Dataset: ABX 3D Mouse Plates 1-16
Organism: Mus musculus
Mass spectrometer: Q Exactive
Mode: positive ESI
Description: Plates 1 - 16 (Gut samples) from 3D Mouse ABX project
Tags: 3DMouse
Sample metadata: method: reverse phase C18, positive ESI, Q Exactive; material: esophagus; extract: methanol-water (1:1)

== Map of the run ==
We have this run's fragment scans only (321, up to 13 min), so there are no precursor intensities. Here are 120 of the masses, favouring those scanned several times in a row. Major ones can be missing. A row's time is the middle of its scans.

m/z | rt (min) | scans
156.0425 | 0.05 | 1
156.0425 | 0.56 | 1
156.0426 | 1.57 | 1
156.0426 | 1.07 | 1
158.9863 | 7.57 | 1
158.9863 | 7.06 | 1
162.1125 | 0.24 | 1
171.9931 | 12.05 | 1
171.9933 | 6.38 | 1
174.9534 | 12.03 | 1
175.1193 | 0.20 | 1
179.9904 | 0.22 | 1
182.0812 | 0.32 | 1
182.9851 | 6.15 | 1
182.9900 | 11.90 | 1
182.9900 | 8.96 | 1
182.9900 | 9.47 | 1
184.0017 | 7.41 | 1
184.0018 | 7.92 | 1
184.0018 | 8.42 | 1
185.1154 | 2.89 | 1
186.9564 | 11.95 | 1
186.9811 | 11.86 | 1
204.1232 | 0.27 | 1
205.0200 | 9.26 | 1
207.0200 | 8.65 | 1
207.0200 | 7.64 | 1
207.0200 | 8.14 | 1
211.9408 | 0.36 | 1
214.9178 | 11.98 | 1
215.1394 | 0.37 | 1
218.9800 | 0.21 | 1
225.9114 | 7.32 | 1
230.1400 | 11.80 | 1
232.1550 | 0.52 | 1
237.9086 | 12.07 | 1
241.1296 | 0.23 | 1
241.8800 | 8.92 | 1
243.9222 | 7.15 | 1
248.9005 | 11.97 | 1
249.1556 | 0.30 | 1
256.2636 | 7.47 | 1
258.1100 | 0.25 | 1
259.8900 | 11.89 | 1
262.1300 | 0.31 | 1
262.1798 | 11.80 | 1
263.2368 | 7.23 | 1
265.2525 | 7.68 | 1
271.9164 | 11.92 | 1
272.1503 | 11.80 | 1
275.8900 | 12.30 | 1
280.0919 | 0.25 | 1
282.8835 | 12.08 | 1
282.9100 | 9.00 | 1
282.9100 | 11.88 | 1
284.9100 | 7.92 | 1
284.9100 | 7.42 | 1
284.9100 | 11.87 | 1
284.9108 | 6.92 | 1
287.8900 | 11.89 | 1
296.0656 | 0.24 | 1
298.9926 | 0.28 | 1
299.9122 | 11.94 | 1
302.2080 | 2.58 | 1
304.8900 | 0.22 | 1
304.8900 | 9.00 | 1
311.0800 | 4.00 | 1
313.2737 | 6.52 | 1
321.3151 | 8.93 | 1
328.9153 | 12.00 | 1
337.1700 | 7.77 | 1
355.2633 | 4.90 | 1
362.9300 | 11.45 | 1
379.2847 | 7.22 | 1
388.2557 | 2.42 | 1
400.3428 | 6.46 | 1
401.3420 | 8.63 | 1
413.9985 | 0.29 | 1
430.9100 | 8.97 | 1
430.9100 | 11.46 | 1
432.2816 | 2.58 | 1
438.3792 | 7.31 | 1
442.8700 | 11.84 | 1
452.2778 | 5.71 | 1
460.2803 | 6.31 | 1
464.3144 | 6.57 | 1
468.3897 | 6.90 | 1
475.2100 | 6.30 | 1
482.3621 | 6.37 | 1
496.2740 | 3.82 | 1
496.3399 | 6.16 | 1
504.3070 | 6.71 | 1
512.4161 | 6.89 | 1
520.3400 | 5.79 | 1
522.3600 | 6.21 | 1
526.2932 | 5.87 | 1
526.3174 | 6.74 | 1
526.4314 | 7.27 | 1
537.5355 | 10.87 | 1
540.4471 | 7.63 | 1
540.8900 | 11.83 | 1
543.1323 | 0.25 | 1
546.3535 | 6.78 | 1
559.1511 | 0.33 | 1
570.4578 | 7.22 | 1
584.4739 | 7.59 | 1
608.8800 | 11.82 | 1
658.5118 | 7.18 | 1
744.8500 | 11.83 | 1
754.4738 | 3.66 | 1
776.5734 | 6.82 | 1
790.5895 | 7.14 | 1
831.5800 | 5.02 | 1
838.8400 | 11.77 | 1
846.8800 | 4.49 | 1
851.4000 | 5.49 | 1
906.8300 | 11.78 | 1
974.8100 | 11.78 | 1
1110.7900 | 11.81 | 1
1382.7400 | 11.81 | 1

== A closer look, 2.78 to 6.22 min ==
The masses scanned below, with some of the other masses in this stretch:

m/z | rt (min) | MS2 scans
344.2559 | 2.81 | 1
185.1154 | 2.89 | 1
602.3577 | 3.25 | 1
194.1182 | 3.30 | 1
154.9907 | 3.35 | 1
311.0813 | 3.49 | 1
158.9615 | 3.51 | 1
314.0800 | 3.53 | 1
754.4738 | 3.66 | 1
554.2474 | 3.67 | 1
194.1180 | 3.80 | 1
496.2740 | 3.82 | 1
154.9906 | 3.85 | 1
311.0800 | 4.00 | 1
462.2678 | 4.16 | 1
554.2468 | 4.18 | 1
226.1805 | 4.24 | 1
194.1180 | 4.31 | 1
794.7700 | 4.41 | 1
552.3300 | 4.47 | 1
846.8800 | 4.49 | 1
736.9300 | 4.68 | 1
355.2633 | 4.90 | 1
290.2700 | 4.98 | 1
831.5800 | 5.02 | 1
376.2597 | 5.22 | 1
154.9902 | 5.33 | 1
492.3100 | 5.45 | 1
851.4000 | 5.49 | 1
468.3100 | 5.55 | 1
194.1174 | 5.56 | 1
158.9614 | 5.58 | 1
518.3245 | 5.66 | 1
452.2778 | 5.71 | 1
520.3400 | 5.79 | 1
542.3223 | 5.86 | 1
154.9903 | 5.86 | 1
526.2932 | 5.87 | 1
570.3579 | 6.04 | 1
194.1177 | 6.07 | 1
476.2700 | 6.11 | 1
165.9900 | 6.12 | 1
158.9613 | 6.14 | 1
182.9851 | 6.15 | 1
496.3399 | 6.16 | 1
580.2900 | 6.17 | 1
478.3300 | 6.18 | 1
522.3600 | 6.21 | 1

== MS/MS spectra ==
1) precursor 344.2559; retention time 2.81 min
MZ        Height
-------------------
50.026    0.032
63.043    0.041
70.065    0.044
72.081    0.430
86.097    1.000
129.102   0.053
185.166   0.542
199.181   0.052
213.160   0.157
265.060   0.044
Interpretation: Likely formula C17H33N3O4 ([M+H]+, ion C17H34N3O4+). Confidence 0.98.
Chance of each structure for C17H33N3O4 [M+H]+:
Val-Ile-Ile, CCC(C)C(NC(=O)C(NC(=O)C(N)C(C)C)C(C)CC)C(=O)O: 0.06
Val-Ile-Leu, CCC(C)C(NC(=O)C(N)C(C)C)C(=O)NC(CC(C)C)C(=O)O: 0.04
Val-Leu-Ile, CCC(C)C(NC(=O)C(CC(C)C)NC(=O)C(N)C(C)C)C(=O)O: 0.03
something else: 0.87

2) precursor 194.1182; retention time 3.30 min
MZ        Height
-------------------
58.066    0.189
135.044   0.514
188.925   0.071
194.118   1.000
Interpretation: Neutral losses: C3H9N to 135.044. [M]+ of C11H16NO2; best candidate, uncertain: (4-carboxyphenyl)methyl-trimethylazanium, C[N+](C)(C)Cc1ccc(C(=O)O)cc1. Confidence 0.57.
Chance of each structure for C11H16NO2 [M]+:
(4-carboxyphenyl)methyl-trimethylazanium, C[N+](C)(C)Cc1ccc(C(=O)O)cc1: 0.57
(3-carboxyphenyl)methyl-trimethylazanium, C[N+](C)(C)Cc1cccc(C(=O)O)c1: 0.06
something else: 0.37

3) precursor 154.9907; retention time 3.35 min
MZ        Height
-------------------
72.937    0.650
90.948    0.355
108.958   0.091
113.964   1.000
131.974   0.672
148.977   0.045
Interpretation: Likely inorganic or metal-containing ion. Confidence 0.80.

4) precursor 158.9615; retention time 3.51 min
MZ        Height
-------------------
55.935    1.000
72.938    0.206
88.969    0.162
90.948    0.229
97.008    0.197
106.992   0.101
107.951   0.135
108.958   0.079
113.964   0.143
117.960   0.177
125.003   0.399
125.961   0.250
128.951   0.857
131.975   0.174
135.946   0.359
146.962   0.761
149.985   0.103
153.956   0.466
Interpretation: Likely salt cluster ion. Confidence 0.80.

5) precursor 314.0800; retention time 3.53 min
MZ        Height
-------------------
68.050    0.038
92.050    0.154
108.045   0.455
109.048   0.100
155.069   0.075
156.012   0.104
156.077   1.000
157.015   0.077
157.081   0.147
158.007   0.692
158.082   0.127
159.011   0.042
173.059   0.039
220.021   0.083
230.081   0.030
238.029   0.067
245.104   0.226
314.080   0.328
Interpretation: Small ions: 158.082 C7H12NO3+, 108.045 C6H6NO+, 92.050 C6H6N+.

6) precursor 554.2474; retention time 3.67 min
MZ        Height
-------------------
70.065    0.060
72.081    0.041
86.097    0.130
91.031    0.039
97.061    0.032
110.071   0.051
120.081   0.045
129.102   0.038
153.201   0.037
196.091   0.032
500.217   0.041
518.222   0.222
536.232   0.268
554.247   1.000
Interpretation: Neutral losses: 3 H2O to 500.217. Small ions: 120.081 C8H10N+, 110.071 C5H8N3+, 86.097 C5H12N+, 72.081 C4H10N+, 70.065 C4H8N+.

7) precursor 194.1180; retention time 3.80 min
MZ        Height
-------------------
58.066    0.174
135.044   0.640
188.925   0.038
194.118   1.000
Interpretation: Neutral losses: C3H9N to 135.044. [M]+ of C11H16NO2; best candidate, uncertain: (4-carboxyphenyl)methyl-trimethylazanium, C[N+](C)(C)Cc1ccc(C(=O)O)cc1. Confidence 0.58.
Chance of each structure for C11H16NO2 [M]+:
(4-carboxyphenyl)methyl-trimethylazanium, C[N+](C)(C)Cc1ccc(C(=O)O)cc1: 0.58
(3-carboxyphenyl)methyl-trimethylazanium, C[N+](C)(C)Cc1cccc(C(=O)O)c1: 0.06
something else: 0.36

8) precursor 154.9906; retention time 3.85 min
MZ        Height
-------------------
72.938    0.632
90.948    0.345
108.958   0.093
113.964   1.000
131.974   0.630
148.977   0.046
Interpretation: Likely inorganic or metal-containing ion. Confidence 0.80.

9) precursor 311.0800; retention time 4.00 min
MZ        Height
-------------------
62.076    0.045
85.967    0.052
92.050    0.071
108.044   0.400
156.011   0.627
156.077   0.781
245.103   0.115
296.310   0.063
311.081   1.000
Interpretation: Likely Sulfadimethoxine, COc1cc(NS(=O)(=O)c2ccc(N)cc2)nc(OC)n1 (C12H14N4O4S, [M+H]+). Confidence 0.77.
Chance of each structure for C12H14N4O4S [M+H]+:
Sulfadimethoxine, COc1cc(NS(=O)(=O)c2ccc(N)cc2)nc(OC)n1: 0.77
sulphamoprine, COc1cc(OC)nc(NS(=O)(=O)c2ccc(N)cc2)n1: 0.09
Sulfadoxine, COc1ncnc(NS(=O)(=O)c2ccc(N)cc2)c1OC: 0.05
something else: 0.09

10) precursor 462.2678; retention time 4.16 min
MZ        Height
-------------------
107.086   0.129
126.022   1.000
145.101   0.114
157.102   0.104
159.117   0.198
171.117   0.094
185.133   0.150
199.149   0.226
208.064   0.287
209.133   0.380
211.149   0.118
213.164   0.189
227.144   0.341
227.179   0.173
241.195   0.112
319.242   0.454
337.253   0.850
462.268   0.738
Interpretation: Ion formula probably C26H40NO4S+. Confidence 0.64.

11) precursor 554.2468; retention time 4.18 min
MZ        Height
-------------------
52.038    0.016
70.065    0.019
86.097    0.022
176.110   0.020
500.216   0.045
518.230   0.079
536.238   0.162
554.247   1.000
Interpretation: Neutral losses: H2O to 536.238, 3 H2O to 500.216. Small ions: 86.097 C5H12N+, 70.065 C4H8N+.

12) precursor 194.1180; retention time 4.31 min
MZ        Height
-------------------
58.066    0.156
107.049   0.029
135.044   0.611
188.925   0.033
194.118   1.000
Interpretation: Neutral losses: C3H9N to 135.044. [M]+ of C11H16NO2; best candidate, uncertain: (4-carboxyphenyl)methyl-trimethylazanium, C[N+](C)(C)Cc1ccc(C(=O)O)cc1. Confidence 0.57.
Chance of each structure for C11H16NO2 [M]+:
(4-carboxyphenyl)methyl-trimethylazanium, C[N+](C)(C)Cc1ccc(C(=O)O)cc1: 0.57
(3-carboxyphenyl)methyl-trimethylazanium, C[N+](C)(C)Cc1cccc(C(=O)O)c1: 0.06
something else: 0.37

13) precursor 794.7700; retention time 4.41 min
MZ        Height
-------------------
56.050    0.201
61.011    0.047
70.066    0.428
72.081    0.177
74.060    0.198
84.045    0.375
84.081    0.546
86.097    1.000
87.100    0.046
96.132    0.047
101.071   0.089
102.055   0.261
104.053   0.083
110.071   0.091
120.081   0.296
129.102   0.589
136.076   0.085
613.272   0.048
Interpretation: Small ions: 120.081 C8H10N+, 86.097 C5H12N+, 84.081 C5H10N+, 84.045 C4H6NO+, 70.066 C4H8N+.

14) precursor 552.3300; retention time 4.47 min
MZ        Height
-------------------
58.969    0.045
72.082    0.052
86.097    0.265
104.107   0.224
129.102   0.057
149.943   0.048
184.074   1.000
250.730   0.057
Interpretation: Tentatively the lipid LPC 18:2;O2 (C26H50NO9P, [M+H]+). Confidence 0.89.

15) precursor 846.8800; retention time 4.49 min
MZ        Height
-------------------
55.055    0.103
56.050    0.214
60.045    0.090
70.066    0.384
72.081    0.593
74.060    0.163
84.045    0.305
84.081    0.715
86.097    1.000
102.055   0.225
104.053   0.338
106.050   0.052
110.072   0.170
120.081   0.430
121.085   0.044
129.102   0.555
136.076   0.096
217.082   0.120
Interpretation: Small ions: 129.102 C6H13N2O+, 120.081 C8H10N+, 86.097 C5H12N+, 84.081 C5H10N+, 72.081 C4H10N+.

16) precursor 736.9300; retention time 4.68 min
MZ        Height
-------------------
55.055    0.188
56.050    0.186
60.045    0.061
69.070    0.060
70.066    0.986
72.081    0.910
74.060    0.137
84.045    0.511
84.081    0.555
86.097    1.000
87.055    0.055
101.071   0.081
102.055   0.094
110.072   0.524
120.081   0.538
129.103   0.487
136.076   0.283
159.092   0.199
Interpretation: Small ions: 120.081 C8H10N+, 86.097 C5H12N+, 84.081 C5H10N+, 72.081 C4H10N+, 70.066 C4H8N+.

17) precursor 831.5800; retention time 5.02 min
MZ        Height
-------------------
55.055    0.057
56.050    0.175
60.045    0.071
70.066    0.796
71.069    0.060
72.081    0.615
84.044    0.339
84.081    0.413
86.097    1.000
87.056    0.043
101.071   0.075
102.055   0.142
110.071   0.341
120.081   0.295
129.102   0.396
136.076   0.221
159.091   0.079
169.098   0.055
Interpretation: Small ions: 129.102 C6H13N2O+, 86.097 C5H12N+, 84.081 C5H10N+, 72.081 C4H10N+, 70.066 C4H8N+.

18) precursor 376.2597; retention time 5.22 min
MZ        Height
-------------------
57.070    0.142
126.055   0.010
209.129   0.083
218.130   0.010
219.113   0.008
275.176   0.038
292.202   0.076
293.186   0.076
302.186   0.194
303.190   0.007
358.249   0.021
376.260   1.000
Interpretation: Neutral losses: H2O to 358.249. Likely CC(C)(C)C(=O)Nc1cc(NC(=O)C(C)(C)C)cc(NC(=O)C(C)(C)C)c1 (C21H33N3O3, [M+H]+). Confidence 0.76.
Chance of each structure for C21H33N3O3 [M+H]+:
CC(C)(C)C(=O)Nc1cc(NC(=O)C(C)(C)C)cc(NC(=O)C(C)(C)C)c1: 0.76
something else: 0.24

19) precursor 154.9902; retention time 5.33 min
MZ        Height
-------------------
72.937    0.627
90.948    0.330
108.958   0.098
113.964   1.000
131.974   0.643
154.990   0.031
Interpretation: Likely inorganic or metal-containing ion. Confidence 0.80.

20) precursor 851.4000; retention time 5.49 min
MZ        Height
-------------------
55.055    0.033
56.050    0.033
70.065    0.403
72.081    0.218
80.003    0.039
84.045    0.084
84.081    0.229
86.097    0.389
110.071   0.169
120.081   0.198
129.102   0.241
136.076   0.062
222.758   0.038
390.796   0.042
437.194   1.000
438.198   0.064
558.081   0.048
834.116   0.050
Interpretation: Small ions: 120.081 C8H10N+, 86.097 C5H12N+, 84.081 C5H10N+, 72.081 C4H10N+, 70.065 C4H8N+.

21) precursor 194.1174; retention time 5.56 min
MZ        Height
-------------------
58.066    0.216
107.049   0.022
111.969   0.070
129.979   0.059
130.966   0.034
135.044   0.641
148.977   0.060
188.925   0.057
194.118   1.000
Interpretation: Neutral losses: C3H9N to 135.044. The ion is C11H16NO2+. A better scan would help confirm this. Confidence 0.97.
Chance of each structure for C11H16NO2 [M]+:
(4-carboxyphenyl)methyl-trimethylazanium, C[N+](C)(C)Cc1ccc(C(=O)O)cc1: 0.47
something else: 0.53

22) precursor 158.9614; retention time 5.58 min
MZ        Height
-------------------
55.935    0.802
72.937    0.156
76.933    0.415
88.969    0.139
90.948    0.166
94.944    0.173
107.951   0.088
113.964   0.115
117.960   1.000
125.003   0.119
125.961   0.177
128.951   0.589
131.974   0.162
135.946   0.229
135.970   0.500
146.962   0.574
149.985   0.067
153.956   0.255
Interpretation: Likely salt cluster ion. Confidence 0.80.

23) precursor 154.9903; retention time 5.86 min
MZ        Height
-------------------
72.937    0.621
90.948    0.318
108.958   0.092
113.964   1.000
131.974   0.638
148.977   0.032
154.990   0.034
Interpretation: Likely inorganic or metal-containing ion. Confidence 0.80.

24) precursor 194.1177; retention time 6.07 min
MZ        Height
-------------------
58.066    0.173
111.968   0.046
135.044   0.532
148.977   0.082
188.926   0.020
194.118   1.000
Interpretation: Neutral losses: C3H9N to 135.044. The ion is C11H16NO2+. A better scan would help confirm this. Confidence 0.97.
Chance of each structure for C11H16NO2 [M]+:
(4-carboxyphenyl)methyl-trimethylazanium, C[N+](C)(C)Cc1ccc(C(=O)O)cc1: 0.47
something else: 0.53

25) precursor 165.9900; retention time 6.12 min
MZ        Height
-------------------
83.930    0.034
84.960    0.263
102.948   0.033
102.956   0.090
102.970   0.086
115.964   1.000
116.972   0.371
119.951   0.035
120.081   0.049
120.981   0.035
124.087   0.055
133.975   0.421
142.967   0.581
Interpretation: Likely inorganic or metal-containing ion. Confidence 0.80.

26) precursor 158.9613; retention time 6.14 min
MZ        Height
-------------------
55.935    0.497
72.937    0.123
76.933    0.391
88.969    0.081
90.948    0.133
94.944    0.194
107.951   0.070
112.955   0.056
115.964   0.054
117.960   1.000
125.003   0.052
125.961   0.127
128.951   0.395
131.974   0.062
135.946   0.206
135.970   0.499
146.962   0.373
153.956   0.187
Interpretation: Likely salt cluster ion. A better scan would help confirm this. Confidence 0.78.

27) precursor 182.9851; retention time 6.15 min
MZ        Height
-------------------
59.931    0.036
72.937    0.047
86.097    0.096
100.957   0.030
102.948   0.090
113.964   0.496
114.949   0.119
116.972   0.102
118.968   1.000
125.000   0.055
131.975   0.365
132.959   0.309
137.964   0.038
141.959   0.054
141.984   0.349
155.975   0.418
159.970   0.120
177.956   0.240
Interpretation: Likely inorganic or metal-containing ion. Confidence 0.80.

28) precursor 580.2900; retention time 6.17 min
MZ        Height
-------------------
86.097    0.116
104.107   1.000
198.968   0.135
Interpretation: Small ions: 104.107 C5H14NO+, 86.097 C5H12N+.

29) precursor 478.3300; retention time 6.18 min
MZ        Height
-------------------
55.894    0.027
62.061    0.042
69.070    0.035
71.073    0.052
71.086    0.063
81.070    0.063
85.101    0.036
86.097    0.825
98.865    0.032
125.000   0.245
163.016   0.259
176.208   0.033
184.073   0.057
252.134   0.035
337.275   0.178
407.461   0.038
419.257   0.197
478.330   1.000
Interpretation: Neutral losses: C3H9N to 419.257. Probably LPC 16:0, C24H50NO7P, as [M+H-H2O]+. Confidence 0.79.

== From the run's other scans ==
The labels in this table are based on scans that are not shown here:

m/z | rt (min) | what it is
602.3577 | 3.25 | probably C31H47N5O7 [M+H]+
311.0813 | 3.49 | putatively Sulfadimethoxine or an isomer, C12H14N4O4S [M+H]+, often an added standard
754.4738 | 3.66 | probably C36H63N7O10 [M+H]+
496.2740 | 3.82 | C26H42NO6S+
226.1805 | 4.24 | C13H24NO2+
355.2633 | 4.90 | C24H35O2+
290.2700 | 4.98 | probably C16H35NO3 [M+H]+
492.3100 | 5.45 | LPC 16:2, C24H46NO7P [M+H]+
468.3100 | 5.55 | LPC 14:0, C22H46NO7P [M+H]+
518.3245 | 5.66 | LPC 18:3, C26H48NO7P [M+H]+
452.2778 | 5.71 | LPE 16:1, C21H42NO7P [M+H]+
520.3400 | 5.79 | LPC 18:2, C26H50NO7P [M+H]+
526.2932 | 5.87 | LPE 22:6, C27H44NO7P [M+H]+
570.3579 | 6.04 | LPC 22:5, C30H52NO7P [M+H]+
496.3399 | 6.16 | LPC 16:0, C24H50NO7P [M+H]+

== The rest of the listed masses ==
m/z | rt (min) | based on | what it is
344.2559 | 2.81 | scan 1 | probably C17H33N3O4 [M+H]+
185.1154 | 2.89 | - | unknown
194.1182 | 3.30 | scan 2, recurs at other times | tentatively (4-carboxyphenyl)methyl-trimethylazanium, C11H16NO2 [M]+, usually a lab contaminant (perhaps background, or a peak's tail)
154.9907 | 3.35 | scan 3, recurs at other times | probably an inorganic or metal-containing ion (perhaps background, or a peak's tail)
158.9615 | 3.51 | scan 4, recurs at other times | probably a salt cluster ion (perhaps background, or a peak's tail)
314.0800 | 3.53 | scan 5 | unknown
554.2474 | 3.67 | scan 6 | unknown
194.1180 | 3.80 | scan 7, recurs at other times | tentatively (4-carboxyphenyl)methyl-trimethylazanium, C11H16NO2 [M]+, usually a lab contaminant (perhaps background, or a peak's tail)
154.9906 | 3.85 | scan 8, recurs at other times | probably an inorganic or metal-containing ion (perhaps background, or a peak's tail)
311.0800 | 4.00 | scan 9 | likely Sulfadimethoxine, C12H14N4O4S [M+H]+, often an added standard
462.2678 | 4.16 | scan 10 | tentatively C26H40NO4S+
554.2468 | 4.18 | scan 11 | unknown
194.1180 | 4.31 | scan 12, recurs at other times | tentatively (4-carboxyphenyl)methyl-trimethylazanium, C11H16NO2 [M]+, usually a lab contaminant (perhaps background, or a peak's tail)
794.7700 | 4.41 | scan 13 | unknown
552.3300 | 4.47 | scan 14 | tentatively LPC 18:2;O2, C26H50NO9P [M+H]+
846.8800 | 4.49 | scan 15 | unknown
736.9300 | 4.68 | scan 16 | unknown
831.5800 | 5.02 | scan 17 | unknown
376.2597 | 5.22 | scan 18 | likely CC(C)(C)C(=O)Nc1cc(NC(=O)C(C)(C)C)cc(NC(=O)C(C)(C)C)c1, C21H33N3O3 [M+H]+, usually a lab contaminant
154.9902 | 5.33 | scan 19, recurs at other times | probably an inorganic or metal-containing ion (perhaps background, or a peak's tail)
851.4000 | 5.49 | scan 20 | unknown
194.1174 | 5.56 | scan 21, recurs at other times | probably C11H16NO2+ (perhaps background, or a peak's tail)
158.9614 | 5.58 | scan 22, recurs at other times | probably a salt cluster ion (perhaps background, or a peak's tail)
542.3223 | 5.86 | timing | probably [M+Na]+ of the molecule that gives 520.3400 (LPC 18:2)
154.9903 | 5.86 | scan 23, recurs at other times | probably an inorganic or metal-containing ion (perhaps background, or a peak's tail)
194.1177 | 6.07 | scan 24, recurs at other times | probably C11H16NO2+ (perhaps background, or a peak's tail)
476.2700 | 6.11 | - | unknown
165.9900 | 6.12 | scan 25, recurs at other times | probably an inorganic or metal-containing ion (perhaps background, or a peak's tail)
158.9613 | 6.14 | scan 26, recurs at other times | probably a salt cluster ion (perhaps background, or a peak's tail)
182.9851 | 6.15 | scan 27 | probably an inorganic or metal-containing ion
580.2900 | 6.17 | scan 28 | unknown
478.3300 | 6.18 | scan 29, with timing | probably [M+H-H2O]+ of the molecule that gives 496.3399 (LPC 16:0)
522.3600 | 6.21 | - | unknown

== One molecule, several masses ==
- At 5.79 min, 2 masses probably come from one molecule, LPC 18:2 (C26H50NO7P): 520.3400 [M+H]+ and 542.3223 [M+Na]+.
- At 6.16 min, 2 masses probably come from one molecule, LPC 16:0 (C24H50NO7P): 496.3399 [M+H]+ and 478.3300 [M+H-H2O]+.